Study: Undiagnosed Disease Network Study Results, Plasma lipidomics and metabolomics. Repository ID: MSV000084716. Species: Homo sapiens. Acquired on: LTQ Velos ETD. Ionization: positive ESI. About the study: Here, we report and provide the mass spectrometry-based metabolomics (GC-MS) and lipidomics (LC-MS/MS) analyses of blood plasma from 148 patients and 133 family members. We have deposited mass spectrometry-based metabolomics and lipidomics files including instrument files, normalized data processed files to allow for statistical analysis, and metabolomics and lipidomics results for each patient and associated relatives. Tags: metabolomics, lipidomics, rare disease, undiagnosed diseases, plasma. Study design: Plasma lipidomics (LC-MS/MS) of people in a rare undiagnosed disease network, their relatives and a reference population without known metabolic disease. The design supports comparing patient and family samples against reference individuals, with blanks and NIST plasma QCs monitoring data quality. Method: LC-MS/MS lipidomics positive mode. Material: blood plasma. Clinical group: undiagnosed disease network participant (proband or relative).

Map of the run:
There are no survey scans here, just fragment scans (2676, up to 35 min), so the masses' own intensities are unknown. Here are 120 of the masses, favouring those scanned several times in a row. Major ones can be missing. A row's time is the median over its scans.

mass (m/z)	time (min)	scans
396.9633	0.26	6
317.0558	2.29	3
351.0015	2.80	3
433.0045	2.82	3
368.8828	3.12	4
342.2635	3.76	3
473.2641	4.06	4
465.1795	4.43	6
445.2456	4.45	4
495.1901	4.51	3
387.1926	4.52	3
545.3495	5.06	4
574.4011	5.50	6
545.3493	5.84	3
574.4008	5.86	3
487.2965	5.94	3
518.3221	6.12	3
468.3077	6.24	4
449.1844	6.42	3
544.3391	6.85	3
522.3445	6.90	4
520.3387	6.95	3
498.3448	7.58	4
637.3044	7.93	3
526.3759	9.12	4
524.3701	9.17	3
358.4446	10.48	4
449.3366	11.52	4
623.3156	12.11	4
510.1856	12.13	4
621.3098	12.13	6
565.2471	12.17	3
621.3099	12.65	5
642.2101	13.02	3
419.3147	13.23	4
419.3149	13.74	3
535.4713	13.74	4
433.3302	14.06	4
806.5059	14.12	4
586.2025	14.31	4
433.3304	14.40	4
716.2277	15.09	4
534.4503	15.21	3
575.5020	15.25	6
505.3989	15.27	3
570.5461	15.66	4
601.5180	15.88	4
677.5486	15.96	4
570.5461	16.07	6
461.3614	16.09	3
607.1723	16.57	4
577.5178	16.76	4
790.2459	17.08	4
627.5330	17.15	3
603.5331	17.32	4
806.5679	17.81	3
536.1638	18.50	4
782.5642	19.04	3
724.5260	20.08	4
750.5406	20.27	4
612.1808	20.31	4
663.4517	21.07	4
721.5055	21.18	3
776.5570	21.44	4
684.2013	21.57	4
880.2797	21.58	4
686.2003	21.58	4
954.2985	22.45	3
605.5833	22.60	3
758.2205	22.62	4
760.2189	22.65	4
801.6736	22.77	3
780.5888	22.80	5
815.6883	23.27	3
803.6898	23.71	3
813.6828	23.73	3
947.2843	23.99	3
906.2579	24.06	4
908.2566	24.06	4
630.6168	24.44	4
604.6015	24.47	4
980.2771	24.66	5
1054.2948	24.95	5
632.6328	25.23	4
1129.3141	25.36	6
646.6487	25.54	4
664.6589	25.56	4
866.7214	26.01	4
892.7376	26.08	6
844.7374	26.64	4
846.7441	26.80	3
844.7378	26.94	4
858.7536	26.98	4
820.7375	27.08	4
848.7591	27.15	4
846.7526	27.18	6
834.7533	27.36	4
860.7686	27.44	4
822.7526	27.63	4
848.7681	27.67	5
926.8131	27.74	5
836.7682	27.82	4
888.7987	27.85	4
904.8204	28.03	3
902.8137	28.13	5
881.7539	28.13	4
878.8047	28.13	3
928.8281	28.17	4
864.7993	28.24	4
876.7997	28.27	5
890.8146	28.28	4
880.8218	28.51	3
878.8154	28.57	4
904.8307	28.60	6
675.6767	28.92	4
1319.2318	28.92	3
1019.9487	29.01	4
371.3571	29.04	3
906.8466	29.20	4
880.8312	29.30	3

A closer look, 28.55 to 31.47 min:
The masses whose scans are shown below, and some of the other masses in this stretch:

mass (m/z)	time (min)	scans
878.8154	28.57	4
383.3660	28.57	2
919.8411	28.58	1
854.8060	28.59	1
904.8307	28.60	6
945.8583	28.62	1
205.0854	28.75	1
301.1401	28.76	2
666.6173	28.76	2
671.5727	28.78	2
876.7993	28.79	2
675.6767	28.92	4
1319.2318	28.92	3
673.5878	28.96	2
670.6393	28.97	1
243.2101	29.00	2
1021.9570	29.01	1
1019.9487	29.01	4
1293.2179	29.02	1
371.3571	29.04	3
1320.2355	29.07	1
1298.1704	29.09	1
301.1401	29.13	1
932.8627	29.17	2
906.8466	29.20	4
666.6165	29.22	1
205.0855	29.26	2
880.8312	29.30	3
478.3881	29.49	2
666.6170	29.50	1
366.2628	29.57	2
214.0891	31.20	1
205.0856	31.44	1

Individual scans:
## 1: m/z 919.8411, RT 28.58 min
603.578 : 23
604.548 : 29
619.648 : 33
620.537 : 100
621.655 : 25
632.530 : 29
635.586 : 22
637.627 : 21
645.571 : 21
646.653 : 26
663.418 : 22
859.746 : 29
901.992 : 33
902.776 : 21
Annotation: Tentative composition C57H111N2O6+. Another ion of the same compound would help confirm this.

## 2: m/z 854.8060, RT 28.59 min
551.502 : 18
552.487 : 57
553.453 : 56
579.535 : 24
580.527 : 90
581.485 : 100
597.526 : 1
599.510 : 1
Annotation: Tentative composition C53H106NO6+. The selected precursor is its M+2 isotope peak.

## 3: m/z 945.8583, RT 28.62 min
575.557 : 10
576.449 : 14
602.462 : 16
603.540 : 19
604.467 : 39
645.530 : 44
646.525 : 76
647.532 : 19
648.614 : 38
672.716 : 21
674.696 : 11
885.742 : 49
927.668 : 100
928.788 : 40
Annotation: Tentative composition C59H113N2O6+. Another ion of the same compound would help confirm this.

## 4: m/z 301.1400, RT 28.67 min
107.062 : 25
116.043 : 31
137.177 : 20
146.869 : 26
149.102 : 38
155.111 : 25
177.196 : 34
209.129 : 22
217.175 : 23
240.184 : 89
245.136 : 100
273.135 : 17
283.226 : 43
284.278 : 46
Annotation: Tentative composition C16H22NaO4+. This scan alone may not settle the call. Much of the strong signal is not assigned to this ion.

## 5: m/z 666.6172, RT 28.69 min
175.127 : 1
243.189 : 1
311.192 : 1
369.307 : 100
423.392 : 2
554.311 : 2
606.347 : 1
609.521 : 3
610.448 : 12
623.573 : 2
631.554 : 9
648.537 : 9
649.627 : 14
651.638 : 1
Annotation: Tentative composition C45H80NO2+. This scan alone may not settle the call. Much of the strong signal is not assigned to this ion.

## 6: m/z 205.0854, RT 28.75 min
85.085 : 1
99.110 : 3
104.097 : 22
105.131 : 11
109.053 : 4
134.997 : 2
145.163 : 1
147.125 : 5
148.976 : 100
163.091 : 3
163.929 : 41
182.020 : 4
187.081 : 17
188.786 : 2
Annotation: Ion formula C12H13O3+; adduct and structure open. This scan alone may not settle the call. Much of the strong signal is not assigned to this ion.

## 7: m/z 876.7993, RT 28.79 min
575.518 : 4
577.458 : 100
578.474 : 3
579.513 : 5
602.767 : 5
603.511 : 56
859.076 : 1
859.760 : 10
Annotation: Tentative composition C55H106NO6+. This scan alone may not settle the call. Much of the strong signal is not assigned to this ion.

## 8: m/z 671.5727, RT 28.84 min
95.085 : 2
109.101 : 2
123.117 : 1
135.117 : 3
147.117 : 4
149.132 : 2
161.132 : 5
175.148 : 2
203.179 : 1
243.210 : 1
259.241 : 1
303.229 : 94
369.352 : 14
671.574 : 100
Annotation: CE 18:2, C45H76O2, [M+Na]+ (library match). Double-bond position and branching are not determined. (cholesteryl ester).
Annotated peaks: 671.574: C45H76NaO2+ precursor; 369.352: C27H45+; 303.229: C18H32NaO2+; 259.241: C19H31+; 161.132: C12H17+

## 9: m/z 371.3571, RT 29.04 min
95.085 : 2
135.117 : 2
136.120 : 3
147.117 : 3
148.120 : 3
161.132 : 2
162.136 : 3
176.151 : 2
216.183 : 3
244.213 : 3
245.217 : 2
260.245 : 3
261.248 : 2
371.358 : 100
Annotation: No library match. No formula scored well. Small ions: 161.132 C12H17+, 147.117 C11H15+, 135.117 C10H15+, 95.085 C7H11+.

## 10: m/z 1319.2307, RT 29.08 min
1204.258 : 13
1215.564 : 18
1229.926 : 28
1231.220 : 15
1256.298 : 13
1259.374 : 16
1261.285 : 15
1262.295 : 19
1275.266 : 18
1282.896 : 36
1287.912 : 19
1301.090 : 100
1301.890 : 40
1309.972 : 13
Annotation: Ion formula C90H160NO4+; adduct and structure open. Another ion of the same compound would help confirm this. Much of the strong signal is not assigned to this ion.

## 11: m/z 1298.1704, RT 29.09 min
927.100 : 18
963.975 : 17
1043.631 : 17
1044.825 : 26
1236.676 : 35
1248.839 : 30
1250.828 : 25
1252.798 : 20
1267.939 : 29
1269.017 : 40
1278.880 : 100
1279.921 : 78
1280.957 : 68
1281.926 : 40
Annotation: Tentative composition C90H153O4+. Another ion of the same compound would help confirm this.

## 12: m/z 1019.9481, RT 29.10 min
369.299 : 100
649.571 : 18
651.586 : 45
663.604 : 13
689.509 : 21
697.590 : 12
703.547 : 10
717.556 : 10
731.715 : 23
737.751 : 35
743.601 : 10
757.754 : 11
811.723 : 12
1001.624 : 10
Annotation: Tentative composition C72H123O2+. This scan alone may not settle the call.

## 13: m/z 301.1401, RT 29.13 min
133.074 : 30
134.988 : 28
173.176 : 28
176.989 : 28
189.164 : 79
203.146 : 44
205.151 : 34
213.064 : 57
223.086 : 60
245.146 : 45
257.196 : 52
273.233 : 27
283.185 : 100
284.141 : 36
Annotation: Tentative composition C16H22NaO4+. This scan alone may not settle the call.

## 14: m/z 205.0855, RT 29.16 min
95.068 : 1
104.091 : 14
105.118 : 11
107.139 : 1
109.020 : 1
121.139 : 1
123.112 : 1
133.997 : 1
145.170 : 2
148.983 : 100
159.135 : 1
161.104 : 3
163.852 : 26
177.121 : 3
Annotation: Ion formula C12H13O3+; adduct and structure open. This scan alone may not settle the call. Much of the strong signal is not assigned to this ion.

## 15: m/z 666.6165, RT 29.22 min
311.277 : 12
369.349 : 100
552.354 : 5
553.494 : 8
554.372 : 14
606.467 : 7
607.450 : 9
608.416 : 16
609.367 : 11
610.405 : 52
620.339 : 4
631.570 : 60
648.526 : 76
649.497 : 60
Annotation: Tentative composition C45H80NO2+. Much of the strong signal is not assigned to this ion.

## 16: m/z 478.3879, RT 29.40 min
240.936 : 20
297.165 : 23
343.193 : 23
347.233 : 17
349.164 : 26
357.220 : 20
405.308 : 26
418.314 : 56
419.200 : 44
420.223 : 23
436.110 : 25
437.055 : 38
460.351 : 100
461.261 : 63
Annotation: Tentative composition C29H52NO4+. Much of the strong signal is not assigned to this ion.

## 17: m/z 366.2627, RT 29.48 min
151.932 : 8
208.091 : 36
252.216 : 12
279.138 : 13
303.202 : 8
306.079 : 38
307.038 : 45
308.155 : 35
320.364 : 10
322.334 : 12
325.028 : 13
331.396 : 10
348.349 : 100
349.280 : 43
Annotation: Tentative composition C21H36NO4+. Much of the strong signal is not assigned to this ion.

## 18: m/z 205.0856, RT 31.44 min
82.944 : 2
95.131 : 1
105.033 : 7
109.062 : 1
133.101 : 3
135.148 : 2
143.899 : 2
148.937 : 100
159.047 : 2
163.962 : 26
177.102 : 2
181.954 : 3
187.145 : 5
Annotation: Tentative composition C12H13O3+. This scan alone may not settle the call. Much of the strong signal is not assigned to this ion.

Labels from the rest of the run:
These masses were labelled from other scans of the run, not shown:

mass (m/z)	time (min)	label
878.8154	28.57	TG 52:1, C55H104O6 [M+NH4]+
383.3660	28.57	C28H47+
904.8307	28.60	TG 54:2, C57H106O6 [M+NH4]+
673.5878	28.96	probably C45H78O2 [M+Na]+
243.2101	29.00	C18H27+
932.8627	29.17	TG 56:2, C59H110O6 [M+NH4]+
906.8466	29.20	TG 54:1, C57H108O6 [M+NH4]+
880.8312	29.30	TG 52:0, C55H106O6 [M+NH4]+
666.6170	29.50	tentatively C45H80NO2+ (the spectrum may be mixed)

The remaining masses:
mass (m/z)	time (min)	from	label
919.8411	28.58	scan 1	tentatively C57H111N2O6+
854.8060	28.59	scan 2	perhaps an isotope peak of C53H106NO6+
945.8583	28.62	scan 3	tentatively C59H113N2O6+
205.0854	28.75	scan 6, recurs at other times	probably C12H13O3+ (the spectrum may be mixed) (perhaps background, or a peak's tail)
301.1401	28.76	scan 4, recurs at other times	tentatively C16H22NaO4+ (the spectrum may be mixed) (perhaps background, or a peak's tail)
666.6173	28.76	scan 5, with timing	probably [M+NH4]+ of the molecule that gives 671.5727 (putatively CE 18:2)
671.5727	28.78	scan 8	putatively CE 18:2, C45H76O2 [M+Na]+
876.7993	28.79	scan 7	tentatively C55H106NO6+ (the spectrum may be mixed)
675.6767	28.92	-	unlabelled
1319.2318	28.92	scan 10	probably C90H160NO4+ (the spectrum may be mixed)
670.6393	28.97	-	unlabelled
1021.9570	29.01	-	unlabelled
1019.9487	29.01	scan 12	tentatively C72H123O2+
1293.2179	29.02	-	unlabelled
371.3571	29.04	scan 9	unlabelled
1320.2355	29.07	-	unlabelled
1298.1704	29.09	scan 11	tentatively C90H153O4+
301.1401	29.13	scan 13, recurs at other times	tentatively C16H22NaO4+ (perhaps background, or a peak's tail)
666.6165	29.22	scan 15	tentatively C45H80NO2+ (the spectrum may be mixed)
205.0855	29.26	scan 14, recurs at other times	probably C12H13O3+ (the spectrum may be mixed) (perhaps background, or a peak's tail)
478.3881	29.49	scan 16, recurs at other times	tentatively C29H52NO4+ (the spectrum may be mixed) (perhaps background, or a peak's tail)
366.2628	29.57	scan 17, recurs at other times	tentatively C21H36NO4+ (the spectrum may be mixed) (perhaps background, or a peak's tail)
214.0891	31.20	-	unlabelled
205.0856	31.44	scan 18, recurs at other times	tentatively C12H13O3+ (the spectrum may be mixed) (perhaps background, or a peak's tail)

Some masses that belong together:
- At 28.78 min, 2 masses probably come from one molecule, putatively CE 18:2 (C45H76O2): 671.5727 [M+Na]+ and 666.6173 [M+NH4]+.